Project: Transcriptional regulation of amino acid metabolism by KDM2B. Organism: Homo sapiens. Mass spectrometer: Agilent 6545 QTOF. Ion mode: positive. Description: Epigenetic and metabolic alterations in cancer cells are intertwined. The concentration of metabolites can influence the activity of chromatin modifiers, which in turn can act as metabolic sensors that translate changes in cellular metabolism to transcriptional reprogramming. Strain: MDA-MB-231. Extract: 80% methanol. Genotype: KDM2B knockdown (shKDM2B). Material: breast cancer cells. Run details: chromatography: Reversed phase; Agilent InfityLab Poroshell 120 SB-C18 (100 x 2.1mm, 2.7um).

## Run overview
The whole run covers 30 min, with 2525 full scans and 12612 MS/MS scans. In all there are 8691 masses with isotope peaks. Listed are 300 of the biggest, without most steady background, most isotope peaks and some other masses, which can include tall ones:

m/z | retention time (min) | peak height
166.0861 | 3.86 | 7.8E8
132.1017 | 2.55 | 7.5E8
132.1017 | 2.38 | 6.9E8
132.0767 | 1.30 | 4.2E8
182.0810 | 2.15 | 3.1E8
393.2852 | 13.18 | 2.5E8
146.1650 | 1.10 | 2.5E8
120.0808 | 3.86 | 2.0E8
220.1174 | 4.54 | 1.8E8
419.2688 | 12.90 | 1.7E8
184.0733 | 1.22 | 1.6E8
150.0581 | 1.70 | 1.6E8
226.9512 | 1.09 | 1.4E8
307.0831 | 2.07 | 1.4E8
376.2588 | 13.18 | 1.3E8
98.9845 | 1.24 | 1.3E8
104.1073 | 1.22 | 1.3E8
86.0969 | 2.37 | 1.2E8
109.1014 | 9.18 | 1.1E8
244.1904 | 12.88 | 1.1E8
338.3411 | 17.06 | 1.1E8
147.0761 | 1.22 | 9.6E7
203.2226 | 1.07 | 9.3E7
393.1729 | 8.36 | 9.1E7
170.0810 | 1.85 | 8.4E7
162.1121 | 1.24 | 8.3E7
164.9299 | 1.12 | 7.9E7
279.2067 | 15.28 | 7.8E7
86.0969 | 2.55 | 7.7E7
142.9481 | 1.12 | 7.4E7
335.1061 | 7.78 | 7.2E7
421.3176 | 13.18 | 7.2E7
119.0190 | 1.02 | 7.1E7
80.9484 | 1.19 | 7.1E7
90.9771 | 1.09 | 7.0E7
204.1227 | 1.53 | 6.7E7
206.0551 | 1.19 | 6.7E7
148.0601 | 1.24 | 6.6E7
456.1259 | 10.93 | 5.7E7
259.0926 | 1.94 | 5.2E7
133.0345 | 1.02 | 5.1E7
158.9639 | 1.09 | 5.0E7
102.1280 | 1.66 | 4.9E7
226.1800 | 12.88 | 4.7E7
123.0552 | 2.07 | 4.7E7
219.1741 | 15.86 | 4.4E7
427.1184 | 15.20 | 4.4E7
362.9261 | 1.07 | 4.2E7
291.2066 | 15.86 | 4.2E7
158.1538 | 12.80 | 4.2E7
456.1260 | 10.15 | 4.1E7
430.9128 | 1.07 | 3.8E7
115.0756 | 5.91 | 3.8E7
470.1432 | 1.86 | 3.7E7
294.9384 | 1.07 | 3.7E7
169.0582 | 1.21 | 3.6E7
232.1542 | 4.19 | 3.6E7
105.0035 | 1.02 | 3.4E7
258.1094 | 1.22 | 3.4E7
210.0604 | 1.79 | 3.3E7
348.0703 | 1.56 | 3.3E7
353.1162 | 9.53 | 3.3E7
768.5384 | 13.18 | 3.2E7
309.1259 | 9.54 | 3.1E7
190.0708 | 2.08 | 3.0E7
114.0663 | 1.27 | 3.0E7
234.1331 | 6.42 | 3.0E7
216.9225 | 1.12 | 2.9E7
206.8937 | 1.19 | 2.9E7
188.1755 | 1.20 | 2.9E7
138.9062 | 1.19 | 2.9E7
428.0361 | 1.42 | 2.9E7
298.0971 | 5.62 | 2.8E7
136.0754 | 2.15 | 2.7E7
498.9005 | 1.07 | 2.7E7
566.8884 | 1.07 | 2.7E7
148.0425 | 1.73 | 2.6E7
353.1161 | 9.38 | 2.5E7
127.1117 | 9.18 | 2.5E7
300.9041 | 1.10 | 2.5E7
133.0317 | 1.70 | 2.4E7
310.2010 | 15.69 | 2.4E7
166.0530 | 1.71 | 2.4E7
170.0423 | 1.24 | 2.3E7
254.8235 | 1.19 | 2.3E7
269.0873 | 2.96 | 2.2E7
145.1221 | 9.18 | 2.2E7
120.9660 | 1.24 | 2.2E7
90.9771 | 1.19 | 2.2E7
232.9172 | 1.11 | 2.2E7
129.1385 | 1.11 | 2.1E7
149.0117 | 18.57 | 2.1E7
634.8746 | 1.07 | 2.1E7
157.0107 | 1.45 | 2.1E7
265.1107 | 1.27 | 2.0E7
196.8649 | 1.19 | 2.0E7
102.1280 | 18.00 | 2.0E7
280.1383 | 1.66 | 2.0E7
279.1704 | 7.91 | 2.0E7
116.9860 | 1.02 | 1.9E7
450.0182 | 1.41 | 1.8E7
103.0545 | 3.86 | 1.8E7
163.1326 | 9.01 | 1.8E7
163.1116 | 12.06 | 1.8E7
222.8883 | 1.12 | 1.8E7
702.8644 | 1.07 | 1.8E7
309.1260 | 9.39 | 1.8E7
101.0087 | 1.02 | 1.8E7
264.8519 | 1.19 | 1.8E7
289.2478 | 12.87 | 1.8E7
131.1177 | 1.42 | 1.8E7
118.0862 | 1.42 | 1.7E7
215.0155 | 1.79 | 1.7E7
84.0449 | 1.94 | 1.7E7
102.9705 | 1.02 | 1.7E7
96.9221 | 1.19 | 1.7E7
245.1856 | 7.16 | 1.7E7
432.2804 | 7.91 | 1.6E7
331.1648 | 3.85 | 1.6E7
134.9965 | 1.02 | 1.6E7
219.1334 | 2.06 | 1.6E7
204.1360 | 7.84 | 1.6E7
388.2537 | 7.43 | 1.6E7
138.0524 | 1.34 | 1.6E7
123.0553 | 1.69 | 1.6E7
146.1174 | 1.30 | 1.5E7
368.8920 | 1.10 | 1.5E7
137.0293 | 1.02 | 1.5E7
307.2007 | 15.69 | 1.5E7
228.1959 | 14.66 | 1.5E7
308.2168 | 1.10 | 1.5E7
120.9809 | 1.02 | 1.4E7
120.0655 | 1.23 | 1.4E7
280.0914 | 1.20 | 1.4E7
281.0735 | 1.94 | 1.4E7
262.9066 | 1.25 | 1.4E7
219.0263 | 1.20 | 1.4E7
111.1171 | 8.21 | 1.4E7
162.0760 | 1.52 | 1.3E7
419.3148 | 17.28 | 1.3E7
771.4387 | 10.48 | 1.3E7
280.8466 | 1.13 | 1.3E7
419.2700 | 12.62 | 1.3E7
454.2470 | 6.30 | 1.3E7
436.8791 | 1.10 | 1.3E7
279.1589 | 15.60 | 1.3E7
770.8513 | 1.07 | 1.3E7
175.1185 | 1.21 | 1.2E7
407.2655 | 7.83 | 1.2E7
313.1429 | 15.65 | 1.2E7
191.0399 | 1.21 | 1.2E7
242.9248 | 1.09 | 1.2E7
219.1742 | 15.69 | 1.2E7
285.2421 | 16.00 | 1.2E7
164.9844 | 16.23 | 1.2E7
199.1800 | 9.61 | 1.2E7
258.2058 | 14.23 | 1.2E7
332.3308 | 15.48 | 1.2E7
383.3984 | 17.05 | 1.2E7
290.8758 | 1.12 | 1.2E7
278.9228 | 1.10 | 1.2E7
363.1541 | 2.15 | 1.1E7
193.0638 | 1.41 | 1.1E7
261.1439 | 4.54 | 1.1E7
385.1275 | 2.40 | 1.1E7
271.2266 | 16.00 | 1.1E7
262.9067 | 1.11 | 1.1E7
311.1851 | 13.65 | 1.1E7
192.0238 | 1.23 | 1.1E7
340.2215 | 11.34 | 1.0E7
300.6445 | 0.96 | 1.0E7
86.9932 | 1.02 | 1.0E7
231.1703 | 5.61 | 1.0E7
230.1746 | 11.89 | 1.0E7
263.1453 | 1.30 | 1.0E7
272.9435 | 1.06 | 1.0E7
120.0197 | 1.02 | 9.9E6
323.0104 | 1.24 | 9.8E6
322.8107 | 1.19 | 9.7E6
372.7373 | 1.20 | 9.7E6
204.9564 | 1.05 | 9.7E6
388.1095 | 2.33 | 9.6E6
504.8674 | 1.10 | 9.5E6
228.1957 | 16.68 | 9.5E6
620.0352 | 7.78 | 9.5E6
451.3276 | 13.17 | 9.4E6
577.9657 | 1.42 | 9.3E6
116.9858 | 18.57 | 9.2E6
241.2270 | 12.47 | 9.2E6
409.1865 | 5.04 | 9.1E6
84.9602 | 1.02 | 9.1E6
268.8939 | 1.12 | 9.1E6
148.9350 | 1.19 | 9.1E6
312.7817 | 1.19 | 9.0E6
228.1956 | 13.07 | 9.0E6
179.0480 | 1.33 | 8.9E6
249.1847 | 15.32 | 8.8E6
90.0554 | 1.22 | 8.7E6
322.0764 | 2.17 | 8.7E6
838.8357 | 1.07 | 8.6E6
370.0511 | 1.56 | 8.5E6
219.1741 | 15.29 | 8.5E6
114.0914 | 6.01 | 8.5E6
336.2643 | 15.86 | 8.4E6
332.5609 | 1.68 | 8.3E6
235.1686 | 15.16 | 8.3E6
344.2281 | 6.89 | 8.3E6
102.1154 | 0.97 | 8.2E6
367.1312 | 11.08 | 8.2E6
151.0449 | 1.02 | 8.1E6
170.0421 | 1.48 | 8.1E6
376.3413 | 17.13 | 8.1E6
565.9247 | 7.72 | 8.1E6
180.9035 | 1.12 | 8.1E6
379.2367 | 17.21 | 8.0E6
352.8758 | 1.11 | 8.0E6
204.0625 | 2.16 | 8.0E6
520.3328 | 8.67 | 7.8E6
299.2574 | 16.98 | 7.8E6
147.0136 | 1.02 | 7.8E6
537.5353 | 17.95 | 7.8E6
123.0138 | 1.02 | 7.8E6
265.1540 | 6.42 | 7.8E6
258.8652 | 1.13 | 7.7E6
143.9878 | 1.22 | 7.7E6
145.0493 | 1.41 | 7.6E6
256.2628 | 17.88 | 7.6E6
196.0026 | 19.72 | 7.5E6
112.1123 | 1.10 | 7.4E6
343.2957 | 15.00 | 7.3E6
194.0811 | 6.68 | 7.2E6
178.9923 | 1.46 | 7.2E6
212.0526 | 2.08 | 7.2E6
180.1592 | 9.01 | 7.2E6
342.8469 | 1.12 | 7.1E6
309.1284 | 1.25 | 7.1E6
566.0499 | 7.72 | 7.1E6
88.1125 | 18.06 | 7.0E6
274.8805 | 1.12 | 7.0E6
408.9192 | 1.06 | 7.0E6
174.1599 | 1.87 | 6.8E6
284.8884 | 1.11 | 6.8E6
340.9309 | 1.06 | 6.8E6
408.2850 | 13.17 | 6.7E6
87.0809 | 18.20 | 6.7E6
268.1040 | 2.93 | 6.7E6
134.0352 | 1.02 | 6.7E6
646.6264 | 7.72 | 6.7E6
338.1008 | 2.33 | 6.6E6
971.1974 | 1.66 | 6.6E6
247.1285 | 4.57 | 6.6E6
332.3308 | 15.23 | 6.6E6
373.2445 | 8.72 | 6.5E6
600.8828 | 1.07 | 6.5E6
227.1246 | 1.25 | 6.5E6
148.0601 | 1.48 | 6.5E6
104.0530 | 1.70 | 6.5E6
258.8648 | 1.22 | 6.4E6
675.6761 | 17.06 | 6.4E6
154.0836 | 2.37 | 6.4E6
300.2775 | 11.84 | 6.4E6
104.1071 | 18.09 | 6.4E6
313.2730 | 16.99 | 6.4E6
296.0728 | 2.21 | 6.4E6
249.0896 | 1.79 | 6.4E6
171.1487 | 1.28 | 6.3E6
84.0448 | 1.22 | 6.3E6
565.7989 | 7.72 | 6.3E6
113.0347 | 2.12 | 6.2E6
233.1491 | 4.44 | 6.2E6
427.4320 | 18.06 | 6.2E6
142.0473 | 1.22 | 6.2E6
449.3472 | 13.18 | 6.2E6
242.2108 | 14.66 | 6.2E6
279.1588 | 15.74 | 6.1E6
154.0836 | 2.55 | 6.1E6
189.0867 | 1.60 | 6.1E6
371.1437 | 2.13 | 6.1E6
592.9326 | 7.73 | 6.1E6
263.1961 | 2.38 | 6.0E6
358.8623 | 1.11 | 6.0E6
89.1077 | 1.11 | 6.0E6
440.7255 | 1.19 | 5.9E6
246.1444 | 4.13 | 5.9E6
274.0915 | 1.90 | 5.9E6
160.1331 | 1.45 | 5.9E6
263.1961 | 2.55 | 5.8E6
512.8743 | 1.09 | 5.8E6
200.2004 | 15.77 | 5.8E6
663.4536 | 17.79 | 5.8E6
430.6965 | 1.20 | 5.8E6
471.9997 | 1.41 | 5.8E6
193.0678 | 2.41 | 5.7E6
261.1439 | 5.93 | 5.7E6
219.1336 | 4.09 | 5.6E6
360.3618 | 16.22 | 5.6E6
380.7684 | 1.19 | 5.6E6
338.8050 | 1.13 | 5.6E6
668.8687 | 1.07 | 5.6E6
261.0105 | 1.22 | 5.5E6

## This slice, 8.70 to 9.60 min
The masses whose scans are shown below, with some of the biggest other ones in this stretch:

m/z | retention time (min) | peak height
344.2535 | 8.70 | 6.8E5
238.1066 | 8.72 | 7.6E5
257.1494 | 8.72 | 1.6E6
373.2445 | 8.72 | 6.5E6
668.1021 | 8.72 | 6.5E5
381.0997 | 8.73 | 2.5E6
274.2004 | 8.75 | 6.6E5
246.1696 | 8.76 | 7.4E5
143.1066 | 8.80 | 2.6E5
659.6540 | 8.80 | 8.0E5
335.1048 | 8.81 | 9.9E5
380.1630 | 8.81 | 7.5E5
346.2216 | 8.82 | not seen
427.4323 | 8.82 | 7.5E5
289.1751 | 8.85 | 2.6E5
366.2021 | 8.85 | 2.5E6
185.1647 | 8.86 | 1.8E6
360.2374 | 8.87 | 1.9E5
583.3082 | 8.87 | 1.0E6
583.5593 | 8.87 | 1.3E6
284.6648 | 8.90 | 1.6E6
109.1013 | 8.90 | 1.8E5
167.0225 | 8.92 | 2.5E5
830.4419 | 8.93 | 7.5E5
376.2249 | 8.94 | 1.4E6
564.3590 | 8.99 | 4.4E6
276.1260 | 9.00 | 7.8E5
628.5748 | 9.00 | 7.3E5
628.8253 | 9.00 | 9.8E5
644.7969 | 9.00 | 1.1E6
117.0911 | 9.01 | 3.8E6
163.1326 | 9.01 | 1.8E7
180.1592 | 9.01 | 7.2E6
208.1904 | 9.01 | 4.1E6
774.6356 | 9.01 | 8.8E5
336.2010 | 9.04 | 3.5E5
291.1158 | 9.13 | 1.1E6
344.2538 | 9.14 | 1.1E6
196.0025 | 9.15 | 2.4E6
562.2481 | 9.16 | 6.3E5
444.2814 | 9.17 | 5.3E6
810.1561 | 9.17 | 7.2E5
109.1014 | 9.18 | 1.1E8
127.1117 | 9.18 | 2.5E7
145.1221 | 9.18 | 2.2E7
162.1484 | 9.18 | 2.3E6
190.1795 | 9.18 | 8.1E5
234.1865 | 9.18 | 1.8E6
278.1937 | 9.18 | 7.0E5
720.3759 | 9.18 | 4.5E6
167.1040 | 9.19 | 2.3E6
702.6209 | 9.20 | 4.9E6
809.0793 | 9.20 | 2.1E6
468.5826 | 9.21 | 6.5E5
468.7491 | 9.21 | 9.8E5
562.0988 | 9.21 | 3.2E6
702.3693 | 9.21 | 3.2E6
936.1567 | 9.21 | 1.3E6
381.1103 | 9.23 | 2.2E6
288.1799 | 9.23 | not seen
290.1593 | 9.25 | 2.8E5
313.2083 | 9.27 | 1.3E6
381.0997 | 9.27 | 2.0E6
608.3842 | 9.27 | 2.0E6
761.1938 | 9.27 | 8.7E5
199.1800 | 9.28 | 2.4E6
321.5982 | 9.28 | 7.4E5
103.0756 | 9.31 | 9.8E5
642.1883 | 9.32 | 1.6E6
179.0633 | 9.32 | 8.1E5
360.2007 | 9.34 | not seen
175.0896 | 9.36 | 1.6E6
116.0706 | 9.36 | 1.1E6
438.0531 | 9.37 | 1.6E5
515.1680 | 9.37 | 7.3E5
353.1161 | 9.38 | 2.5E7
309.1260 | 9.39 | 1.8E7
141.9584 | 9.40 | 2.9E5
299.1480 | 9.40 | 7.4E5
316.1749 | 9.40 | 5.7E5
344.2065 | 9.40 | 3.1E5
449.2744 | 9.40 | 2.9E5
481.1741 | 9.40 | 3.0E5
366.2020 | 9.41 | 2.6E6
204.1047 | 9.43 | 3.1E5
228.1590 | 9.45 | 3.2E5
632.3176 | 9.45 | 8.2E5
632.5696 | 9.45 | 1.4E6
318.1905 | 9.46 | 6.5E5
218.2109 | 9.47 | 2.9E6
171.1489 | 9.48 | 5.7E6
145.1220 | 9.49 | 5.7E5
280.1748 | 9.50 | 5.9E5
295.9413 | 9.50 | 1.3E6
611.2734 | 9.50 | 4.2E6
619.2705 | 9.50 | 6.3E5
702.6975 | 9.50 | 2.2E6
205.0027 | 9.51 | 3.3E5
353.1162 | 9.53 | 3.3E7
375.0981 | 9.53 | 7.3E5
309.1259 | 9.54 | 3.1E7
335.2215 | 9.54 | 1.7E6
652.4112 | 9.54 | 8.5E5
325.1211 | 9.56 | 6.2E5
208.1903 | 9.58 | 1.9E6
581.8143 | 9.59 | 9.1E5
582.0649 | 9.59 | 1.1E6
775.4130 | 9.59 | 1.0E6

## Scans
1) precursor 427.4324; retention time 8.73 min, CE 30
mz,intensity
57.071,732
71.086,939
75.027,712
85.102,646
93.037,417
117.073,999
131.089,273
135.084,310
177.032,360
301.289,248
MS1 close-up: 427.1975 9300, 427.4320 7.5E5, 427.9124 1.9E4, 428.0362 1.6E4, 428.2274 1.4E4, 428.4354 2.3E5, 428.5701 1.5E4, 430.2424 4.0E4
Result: Fragments with one fitting formula: 85.102 C6H13+, 71.086 C5H11+. No formula scored well. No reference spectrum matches.

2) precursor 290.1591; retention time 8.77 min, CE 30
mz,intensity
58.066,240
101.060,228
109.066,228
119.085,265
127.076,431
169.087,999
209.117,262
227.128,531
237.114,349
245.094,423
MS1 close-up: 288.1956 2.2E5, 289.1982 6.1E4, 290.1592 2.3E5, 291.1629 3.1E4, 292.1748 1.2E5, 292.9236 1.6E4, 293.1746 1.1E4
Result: The ion is C13H24NO6+. (p = 0.99)

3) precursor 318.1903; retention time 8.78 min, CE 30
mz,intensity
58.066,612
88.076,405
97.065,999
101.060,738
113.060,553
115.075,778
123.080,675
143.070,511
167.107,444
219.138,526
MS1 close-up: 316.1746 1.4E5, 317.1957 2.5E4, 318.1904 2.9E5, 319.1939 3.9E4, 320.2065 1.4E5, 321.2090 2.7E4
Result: Ion formula probably C15H28NO6+. (p = 0.79)

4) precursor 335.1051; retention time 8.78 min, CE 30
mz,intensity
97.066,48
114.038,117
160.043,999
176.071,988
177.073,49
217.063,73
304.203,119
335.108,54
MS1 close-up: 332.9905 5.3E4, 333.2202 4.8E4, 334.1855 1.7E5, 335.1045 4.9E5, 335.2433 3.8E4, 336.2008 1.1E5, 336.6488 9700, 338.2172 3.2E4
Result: Putatively Penicillin G (C16H18N2O4S, [M+H]+): CC1(C)SC2C(NC(=O)Cc3ccccc3)C(=O)N2C1C(=O)O

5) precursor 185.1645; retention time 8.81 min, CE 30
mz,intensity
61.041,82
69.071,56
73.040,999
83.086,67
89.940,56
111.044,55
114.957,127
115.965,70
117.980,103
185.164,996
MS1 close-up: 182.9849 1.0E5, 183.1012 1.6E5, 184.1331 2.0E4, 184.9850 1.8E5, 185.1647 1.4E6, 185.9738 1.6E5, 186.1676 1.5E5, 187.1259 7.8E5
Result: Ion formula probably C10H21N2O+. (p = 0.59)

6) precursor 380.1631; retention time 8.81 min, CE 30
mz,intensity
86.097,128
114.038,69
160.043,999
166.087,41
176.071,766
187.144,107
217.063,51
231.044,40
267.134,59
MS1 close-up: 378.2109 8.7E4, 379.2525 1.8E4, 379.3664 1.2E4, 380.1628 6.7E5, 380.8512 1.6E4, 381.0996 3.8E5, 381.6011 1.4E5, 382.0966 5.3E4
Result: Fragments with one fitting formula: 86.097 C5H12N+. Formula candidates: C18H26N3O4S+ 0.73. The first would be C18H25N3O4S as [M+H]+. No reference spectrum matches.

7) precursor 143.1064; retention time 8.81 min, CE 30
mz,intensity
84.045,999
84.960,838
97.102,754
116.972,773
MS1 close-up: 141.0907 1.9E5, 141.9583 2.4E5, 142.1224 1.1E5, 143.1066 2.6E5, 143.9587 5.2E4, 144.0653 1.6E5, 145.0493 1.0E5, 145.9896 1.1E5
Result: Mass differences fit CH2O2 to 97.102. Likely formula C8H14O2 ([M+H]+, ion C8H15O2+). Some main peaks are unassigned, so the spectrum may be mixed.

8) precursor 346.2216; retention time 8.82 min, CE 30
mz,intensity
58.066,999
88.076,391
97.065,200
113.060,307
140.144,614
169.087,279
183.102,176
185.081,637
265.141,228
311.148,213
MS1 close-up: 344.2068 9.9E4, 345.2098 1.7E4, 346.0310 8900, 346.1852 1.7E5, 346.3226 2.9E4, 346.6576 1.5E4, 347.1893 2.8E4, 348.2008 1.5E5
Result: Ion formula probably C17H32NO6+. (p = 0.80)

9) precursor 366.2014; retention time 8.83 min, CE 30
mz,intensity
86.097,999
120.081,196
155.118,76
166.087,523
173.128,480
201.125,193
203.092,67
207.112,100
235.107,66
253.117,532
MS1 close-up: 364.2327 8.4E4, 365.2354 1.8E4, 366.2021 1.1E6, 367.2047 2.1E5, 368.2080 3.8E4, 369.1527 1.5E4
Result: Likely formula C18H27N3O5 ([M+H]+, ion C18H28N3O5+). (p = 0.97). Class: Polypeptides.
Possible structures for C18H27N3O5 [M+H]+ (probability): Ile-Ser-Phe, CCC(C)C(N)C(=O)NC(CO)C(=O)NC(Cc1ccccc1)C(=O)O 0.50; Leu-Ser-Phe, CC(C)CC(N)C(=O)NC(CO)C(=O)NC(Cc1ccccc1)C(=O)O 0.12; other 0.38

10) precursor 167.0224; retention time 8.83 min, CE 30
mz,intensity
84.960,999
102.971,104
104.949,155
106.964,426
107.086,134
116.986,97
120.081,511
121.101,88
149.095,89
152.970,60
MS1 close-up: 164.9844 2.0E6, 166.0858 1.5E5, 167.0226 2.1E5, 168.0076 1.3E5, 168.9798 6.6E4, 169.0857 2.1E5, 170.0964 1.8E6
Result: Likely inorganic or metal-containing ion. (p = 0.80)

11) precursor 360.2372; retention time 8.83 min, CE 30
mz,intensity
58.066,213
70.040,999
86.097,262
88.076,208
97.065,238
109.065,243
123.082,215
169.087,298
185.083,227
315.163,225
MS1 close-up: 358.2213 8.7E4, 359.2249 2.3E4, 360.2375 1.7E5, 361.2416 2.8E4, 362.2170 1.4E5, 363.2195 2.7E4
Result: Ion formula probably C18H34NO6+. A better scan would help confirm this.

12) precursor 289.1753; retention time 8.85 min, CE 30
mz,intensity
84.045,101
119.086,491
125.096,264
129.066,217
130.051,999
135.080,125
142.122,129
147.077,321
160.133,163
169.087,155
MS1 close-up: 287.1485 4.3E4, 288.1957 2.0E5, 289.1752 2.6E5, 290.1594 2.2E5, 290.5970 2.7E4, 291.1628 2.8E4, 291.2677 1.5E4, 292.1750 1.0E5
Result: Likely formula C13H24N2O5 ([M+H]+, ion C13H25N2O5+). (p = 0.93).
Possible structures for C13H24N2O5 [M+H]+ (probability): 5-amino-2-(3-hydroxyoctanoylamino)-5-oxopentanoic acid, CCCCCC(O)CC(=O)NC(CCC(N)=O)C(=O)O (in silico) 0.20; other 0.80

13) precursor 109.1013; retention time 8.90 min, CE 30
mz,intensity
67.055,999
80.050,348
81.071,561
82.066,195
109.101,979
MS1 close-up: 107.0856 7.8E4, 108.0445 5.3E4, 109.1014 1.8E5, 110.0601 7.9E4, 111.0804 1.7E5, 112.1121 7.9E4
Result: The ion is C8H13+. (p = 1.00)

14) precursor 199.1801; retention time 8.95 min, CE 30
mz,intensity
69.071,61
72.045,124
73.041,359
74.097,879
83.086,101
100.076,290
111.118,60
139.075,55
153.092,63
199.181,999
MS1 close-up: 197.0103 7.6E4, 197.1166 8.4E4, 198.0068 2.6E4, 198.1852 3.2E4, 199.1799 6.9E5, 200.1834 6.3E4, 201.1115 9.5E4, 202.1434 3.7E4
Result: Likely formula C11H22N2O ([M+H]+, ion C11H23N2O+). (p = 0.90).
Possible structures for C11H22N2O [M+H]+ (probability): 3-cyclohexyl-1,1-diethylurea, CCN(CC)C(=O)NC1CCCCC1 0.10; other 0.90

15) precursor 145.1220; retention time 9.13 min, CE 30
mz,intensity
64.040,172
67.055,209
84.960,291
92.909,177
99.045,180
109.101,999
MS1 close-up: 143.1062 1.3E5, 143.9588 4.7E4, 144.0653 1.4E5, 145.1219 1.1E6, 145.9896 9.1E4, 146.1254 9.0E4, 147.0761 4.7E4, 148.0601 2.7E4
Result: The ion is C8H17O2+. (p = 0.99)

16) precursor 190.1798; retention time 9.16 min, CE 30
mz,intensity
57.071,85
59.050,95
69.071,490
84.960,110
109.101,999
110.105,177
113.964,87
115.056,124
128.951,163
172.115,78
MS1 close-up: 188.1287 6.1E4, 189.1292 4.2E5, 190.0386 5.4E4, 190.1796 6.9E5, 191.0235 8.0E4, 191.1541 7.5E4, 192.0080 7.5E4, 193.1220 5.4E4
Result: Likely formula C10H20O2 ([M+NH4]+, ion C10H24NO2+). (p = 0.97)

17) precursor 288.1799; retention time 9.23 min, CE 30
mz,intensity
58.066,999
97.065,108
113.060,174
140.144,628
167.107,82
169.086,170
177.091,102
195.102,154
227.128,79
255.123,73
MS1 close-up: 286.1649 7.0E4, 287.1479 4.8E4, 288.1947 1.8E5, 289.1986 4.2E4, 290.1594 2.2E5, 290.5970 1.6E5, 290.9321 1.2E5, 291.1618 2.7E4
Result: The ion is C14H26NO5+. (p = 0.94)

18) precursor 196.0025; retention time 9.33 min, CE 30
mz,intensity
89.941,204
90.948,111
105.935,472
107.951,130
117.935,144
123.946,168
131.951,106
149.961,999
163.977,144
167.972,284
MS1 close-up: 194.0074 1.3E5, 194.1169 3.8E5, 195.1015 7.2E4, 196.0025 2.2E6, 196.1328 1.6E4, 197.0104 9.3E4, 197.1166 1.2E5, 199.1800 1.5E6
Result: Likely inorganic or metal-containing ion. (p = 0.80)

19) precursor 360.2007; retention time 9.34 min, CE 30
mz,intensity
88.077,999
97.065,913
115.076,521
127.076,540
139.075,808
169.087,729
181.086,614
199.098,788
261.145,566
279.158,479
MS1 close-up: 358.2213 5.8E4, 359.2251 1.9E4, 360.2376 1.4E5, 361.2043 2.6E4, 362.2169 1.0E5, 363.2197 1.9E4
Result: Ion formula probably C17H30NO7+. (p = 0.66).
Possible structures for C17H29NO7 [M+H]+ (probability): COCC1OC(C)CC1OCCNC(=O)C12COC(C(C)O1)C2OC 0.13; other 0.87

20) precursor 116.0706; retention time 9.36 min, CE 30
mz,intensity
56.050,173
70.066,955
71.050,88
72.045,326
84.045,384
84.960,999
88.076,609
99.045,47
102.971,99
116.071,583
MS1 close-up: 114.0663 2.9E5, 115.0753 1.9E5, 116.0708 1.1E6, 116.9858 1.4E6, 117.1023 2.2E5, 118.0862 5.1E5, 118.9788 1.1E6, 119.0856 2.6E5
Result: Mass differences fit CO to 88.076, CH4O to 84.045, CH2O2 to 70.066, C2H4O2 to 56.050. Likely formula C5H9NO2 ([M+H]+, ion C5H10NO2+). (p = 0.77)

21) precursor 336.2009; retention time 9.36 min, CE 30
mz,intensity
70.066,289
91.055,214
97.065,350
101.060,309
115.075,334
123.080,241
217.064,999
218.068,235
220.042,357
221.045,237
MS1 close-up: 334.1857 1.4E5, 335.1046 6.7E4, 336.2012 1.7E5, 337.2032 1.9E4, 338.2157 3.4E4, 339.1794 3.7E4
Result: The ion is C15H30NO7+. A better scan would help confirm this. (p = 0.92)

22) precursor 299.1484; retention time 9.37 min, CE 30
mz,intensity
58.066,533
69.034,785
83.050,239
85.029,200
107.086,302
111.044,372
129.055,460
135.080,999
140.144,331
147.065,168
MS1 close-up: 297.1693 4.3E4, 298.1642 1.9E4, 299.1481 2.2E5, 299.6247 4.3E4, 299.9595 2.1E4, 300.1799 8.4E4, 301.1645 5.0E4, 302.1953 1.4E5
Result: Likely formula C15H22O6 ([M+H]+, ion C15H23O6+). (p = 0.94).
Possible structures for C15H22O6 [M+H]+ (probability): Cc1ccc(C2OCC(O)C(C(O)C(O)CO)O2)cc1C 0.14; Cc1ccc(C2OC(CO)C(O)C(C(O)CO)O2)cc1C 0.11; Cc1ccc(C2OCC(O)C(C(O)C(O)CO)O2)c(C)c1 0.05; other 0.70

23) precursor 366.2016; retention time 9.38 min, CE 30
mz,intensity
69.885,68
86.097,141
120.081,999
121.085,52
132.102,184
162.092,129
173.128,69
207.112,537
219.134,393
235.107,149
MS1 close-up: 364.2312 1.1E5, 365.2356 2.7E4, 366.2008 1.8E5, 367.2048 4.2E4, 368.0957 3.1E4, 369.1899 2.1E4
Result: Likely formula C18H27N3O5 ([M+H]+, ion C18H28N3O5+). (p = 1.00) Class: Polypeptides.

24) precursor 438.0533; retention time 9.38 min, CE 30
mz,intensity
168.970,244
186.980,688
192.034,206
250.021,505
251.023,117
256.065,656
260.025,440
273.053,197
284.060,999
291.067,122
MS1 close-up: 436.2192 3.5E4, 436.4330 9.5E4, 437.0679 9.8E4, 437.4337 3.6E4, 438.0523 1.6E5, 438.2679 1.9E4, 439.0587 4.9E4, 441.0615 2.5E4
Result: No formula scored well. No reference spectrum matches.

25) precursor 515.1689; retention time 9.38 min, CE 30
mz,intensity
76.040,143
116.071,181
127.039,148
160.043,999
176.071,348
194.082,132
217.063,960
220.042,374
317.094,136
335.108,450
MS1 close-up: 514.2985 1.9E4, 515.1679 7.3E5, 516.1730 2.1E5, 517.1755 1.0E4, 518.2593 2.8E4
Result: Mass differences fit C6H12O6 to 335.108. Fragments with one fitting formula: 127.039 C6H7O3+, 116.071 C5H10NO2+, 76.040 C2H6NO2+. No formula scored well. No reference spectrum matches.

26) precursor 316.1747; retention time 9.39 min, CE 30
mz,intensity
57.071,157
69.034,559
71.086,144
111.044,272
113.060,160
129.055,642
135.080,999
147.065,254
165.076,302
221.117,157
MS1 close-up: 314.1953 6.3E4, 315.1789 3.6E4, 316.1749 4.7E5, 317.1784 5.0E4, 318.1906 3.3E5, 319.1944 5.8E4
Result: Comes out with scan 22, and together they fit one molecule, C15H22O6, as [M+H]+ there and [M+NH4]+ here. So this ion is probably C15H26NO6+.

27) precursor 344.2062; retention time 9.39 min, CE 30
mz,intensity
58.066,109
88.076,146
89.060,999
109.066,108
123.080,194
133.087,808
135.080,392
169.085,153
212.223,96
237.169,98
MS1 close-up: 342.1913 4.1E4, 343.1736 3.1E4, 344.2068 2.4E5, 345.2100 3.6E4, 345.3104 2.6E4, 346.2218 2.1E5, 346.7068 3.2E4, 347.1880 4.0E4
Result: Likely formula C17H26O6 ([M+NH4]+, ion C17H30NO6+). (p = 0.86)

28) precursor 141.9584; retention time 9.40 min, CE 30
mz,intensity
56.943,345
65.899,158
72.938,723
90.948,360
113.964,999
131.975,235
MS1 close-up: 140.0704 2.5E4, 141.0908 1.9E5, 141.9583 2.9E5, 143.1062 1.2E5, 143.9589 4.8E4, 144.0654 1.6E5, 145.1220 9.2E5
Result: Likely inorganic or metal-containing ion. (p = 0.80)

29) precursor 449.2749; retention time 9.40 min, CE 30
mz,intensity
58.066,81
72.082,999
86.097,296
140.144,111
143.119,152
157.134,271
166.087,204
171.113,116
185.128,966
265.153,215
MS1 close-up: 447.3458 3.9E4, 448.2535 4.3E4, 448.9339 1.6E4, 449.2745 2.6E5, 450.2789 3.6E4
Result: Likely formula C23H36N4O5 ([M+H]+, ion C23H37N4O5+). (p = 0.98) Class: Polypeptides.

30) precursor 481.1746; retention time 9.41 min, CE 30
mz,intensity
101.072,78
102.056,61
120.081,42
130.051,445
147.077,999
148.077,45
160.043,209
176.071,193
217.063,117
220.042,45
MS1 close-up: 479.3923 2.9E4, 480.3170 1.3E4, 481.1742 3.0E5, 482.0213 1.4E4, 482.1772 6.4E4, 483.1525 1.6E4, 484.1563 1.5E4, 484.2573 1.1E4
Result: Likely formula C21H28N4O7S ([M+H]+, ion C21H29N4O7S+). (p = 0.95). Class: Carboxylic acids and derivatives.
Possible structures for C21H28N4O7S [M+H]+ (probability): CC1(C)SC(C(NC(=O)Cc2ccccc2)C(=O)NC(CCC(N)=O)C(=O)O)NC1C(=O)O (in silico) 0.19; other 0.81

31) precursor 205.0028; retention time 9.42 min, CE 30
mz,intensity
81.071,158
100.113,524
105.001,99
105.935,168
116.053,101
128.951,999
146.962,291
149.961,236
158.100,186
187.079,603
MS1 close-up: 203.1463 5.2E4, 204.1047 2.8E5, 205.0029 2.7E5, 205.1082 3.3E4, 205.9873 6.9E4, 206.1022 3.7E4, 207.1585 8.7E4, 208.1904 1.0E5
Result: Likely inorganic or metal-containing ion. (p = 0.80)

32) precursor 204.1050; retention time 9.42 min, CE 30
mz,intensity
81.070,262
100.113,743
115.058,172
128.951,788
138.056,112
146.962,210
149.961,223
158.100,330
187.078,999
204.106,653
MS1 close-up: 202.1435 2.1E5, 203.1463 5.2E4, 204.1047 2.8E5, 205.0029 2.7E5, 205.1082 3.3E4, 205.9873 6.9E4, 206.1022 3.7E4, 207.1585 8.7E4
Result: Mass differences fit NH3 to 187.078, CH2O2 to 158.100. Ion formula probably C9H18NO2S+. This spectrum alone may not be enough to confirm it. (p = 0.84).
Possible structures for C9H17NO2S [M+H]+ (probability): 2-pentyl-1,3-thiazolidine-4-carboxylic acid, CCCCCC1NC(C(=O)O)CS1 0.18; 2-pentan-2-yl-1,3-thiazolidine-4-carboxylic acid, CCCC(C)C1NC(C(=O)O)CS1 0.07; CC(C)CCC1NC(C(=O)O)CS1 (in silico) 0.04; other 0.71

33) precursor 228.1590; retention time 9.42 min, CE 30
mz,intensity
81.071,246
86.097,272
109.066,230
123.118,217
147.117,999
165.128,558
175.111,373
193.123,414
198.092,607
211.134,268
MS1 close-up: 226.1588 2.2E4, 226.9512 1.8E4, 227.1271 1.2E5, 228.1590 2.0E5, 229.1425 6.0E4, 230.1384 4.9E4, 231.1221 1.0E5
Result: The ion is C12H22NO3+. (p = 1.00)

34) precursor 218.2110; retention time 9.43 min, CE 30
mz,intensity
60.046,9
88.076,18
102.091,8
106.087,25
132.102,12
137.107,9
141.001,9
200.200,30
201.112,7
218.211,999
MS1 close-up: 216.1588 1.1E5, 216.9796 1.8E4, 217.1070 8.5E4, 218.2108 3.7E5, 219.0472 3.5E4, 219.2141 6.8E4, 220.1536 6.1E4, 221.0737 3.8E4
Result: The ion is C12H28NO2+. (p = 1.00)

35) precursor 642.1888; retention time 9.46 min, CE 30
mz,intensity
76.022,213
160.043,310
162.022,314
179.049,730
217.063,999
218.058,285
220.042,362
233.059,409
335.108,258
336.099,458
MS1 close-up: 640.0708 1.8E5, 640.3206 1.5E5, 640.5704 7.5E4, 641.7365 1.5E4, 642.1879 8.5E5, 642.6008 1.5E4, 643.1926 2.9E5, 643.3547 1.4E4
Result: Likely formula C26H35N5O10S2 ([M+H]+, ion C26H36N5O10S2+). (p = 0.77)

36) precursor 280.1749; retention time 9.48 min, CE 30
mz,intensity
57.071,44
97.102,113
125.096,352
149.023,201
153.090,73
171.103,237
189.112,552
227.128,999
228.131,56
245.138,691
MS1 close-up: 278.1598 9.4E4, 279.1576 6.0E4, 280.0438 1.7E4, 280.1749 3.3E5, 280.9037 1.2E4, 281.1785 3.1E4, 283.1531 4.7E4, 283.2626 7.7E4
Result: Mass differences fit C3H9NO2 to 189.112. Tentatively the lipid MG 9:1;O2 (C12H22O6, [M+NH4]+).

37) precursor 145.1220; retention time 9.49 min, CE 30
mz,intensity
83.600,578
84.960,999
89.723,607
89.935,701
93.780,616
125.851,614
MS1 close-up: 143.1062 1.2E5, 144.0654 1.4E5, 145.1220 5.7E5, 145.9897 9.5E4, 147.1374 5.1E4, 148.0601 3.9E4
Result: Likely formula C8H16O2 ([M+H]+, ion C8H17O2+). Some main peaks are unassigned, so the spectrum may be mixed.

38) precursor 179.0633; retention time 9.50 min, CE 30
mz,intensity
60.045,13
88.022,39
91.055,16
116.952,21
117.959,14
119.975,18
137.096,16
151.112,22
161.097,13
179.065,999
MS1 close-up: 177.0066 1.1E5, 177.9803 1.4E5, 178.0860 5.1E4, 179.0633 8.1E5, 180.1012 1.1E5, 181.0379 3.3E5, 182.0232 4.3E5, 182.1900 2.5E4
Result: Likely inorganic or metal-containing ion. A better scan would help confirm this. (p = 0.78)

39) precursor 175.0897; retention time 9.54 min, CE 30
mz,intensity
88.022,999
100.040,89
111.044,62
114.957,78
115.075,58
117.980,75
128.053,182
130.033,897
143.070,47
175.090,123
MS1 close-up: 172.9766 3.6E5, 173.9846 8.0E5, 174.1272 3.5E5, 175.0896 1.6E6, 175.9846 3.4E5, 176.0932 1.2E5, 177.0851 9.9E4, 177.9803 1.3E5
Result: Mass differences fit C2H7N to 130.033. Likely formula C7H14N2OS ([M+H]+, ion C7H15N2OS+). (p = 0.87).
Possible structures for C7H14N2OS [M+H]+ (probability): N,N-dimethylmorpholine-4-carbothioamide, CN(C)C(=S)N1CCOCC1 0.36; other 0.64

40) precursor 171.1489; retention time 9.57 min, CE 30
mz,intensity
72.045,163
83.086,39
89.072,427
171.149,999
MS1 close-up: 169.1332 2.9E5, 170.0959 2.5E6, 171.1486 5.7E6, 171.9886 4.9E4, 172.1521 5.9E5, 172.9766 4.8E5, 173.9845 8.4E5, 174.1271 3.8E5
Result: Tentatively 3-Cyclohexyl-1,1-dimethylurea, CN(C)C(=O)NC1CCCCC1 (C9H18N2O, [M+H]+). (p = 0.66).
Possible structures for C9H18N2O [M+H]+ (probability): 3-Cyclohexyl-1,1-dimethylurea, CN(C)C(=O)NC1CCCCC1 0.66; other 0.34

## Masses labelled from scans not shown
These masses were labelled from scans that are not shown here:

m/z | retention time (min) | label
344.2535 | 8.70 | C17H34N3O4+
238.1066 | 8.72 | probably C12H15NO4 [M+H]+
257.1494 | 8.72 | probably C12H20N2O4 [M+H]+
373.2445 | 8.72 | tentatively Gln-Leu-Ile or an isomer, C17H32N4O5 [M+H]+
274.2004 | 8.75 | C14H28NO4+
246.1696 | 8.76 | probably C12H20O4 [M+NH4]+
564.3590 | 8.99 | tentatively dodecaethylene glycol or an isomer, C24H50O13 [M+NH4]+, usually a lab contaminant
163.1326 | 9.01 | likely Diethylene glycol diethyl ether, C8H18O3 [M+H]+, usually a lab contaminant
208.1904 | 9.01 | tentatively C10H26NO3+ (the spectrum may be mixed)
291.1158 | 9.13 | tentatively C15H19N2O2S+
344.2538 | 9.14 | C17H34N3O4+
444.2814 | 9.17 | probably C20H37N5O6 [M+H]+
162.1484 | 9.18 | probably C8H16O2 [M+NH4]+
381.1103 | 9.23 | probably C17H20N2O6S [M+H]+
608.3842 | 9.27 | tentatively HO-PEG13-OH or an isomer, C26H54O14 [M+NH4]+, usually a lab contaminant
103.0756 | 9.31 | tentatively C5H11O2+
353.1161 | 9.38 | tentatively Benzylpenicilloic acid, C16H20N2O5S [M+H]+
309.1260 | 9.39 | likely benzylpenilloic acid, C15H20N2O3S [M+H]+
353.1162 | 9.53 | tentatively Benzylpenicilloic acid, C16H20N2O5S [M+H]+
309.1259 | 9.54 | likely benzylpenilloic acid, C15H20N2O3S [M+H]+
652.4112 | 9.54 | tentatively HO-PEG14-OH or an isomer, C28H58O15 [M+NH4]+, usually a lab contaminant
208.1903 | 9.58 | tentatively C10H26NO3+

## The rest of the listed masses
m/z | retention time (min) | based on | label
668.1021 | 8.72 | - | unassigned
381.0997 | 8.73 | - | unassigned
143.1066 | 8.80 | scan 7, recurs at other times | probably C8H14O2 [M+H]+ (the spectrum may be mixed) (perhaps background, or a peak's tail)
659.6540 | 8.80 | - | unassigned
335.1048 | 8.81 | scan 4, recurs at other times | putatively Penicillin G, C16H18N2O4S [M+H]+ (perhaps background, or a peak's tail)
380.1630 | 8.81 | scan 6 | unassigned
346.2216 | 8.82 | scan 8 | tentatively C17H32NO6+ (not in the survey scan, so doubtful)
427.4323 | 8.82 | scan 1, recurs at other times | unassigned (perhaps background, or a peak's tail)
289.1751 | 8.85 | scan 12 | probably C13H24N2O5 [M+H]+
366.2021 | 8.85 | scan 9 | probably C18H27N3O5 [M+H]+
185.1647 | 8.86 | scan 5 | tentatively C10H21N2O+
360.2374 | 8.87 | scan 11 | tentatively C18H34NO6+
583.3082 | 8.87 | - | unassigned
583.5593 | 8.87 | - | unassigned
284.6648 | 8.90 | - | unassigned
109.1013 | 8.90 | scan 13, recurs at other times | C8H13+ (perhaps background, or a peak's tail)
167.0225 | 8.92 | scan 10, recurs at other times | probably an inorganic or metal-containing ion (perhaps background, or a peak's tail)
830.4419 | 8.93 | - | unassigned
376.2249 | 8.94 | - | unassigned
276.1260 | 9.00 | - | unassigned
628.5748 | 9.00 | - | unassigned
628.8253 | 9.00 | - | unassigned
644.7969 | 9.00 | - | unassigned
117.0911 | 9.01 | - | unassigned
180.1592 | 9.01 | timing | probably [M+NH4]+ of the molecule that gives 163.1326 (likely Diethylene glycol diethyl ether), usually a lab contaminant
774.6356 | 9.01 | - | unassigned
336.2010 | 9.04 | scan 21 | probably C15H30NO7+
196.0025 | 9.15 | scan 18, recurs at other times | probably an inorganic or metal-containing ion (perhaps background, or a peak's tail)
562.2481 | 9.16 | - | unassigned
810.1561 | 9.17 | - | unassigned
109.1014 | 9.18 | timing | probably [M+H-2H2O]+ of the molecule that gives 162.1484 (C8H16O2)
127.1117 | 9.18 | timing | probably [M+H-H2O]+ of the molecule that gives 162.1484 (C8H16O2)
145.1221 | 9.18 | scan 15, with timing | probably [M+H]+ of the molecule that gives 162.1484 (C8H16O2)
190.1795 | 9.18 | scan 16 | probably C10H20O2 [M+NH4]+
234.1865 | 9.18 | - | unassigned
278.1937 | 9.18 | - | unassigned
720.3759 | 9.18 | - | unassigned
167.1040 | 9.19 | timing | probably [M+Na]+ of the molecule that gives 162.1484 (C8H16O2)
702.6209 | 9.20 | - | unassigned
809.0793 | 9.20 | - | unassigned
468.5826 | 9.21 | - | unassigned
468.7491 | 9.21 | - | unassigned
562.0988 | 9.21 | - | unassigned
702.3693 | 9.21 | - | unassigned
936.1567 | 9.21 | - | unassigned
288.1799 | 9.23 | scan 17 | C14H26NO5+ (not in the survey scan, so doubtful)
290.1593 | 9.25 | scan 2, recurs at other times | C13H24NO6+ (perhaps background, or a peak's tail)
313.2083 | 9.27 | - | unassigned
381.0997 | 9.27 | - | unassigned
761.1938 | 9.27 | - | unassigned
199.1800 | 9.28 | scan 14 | probably C11H22N2O [M+H]+
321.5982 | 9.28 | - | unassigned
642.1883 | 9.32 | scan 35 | probably C26H35N5O10S2 [M+H]+
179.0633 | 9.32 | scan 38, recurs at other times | probably an inorganic or metal-containing ion (perhaps background, or a peak's tail)
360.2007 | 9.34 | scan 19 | tentatively C17H30NO7+ (not in the survey scan, so doubtful)
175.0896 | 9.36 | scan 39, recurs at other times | probably C7H14N2OS [M+H]+ (perhaps background, or a peak's tail)
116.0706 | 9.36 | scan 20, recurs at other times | probably C5H9NO2 [M+H]+ (perhaps background, or a peak's tail)
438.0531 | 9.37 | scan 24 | unassigned
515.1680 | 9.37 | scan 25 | unassigned
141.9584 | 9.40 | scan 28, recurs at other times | probably an inorganic or metal-containing ion (perhaps background, or a peak's tail)
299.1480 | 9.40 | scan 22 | probably C15H22O6 [M+H]+
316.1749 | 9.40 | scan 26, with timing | probably [M+NH4]+ of the molecule that gives 299.1480 (C15H22O6)
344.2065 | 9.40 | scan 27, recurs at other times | probably C17H26O6 [M+NH4]+ (perhaps background, or a peak's tail)
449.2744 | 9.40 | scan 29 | probably C23H36N4O5 [M+H]+
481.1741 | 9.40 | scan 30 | probably C21H28N4O7S [M+H]+
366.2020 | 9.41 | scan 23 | probably C18H27N3O5 [M+H]+
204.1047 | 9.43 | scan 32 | tentatively C9H18NO2S+
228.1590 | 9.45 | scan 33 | C12H22NO3+
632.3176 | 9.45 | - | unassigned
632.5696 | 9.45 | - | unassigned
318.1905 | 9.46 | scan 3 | tentatively C15H28NO6+
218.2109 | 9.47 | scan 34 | C12H28NO2+
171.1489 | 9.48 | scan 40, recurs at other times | tentatively 3-Cyclohexyl-1,1-dimethylurea, C9H18N2O [M+H]+ (perhaps background, or a peak's tail)
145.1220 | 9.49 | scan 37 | probably C8H16O2 [M+H]+ (the spectrum may be mixed)
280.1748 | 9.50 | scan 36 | tentatively MG 9:1;O2, C12H22O6 [M+NH4]+
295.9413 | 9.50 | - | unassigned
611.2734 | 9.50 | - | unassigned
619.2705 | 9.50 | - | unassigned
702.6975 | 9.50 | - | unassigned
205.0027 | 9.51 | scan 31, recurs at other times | probably an inorganic or metal-containing ion (perhaps background, or a peak's tail)
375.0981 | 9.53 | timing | probably [M+Na]+ of the molecule that gives 353.1162 (tentatively Benzylpenicilloic acid)
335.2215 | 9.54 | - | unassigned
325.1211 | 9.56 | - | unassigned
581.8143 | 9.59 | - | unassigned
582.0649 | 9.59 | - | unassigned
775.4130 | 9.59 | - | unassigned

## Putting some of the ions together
- At 9.01 min, 2 masses probably come from one molecule, likely Diethylene glycol diethyl ether (C8H18O3), usually a lab contaminant: 163.1326 [M+H]+ and 180.1592 [M+NH4]+.
- At 9.18 min, 5 masses probably come from one molecule, C8H16O2: 162.1484 [M+NH4]+, 145.1221 [M+H]+, 167.1040 [M+Na]+, 127.1117 [M+H-H2O]+ and 109.1014 [M+H-2H2O]+.
- At 9.40 min, 2 masses probably come from one molecule, C15H22O6: 299.1480 [M+H]+ and 316.1749 [M+NH4]+.
- At 9.53 min, 2 masses probably come from one molecule, tentatively Benzylpenicilloic acid (C16H20N2O5S): 353.1162 [M+H]+ and 375.0981 [M+Na]+.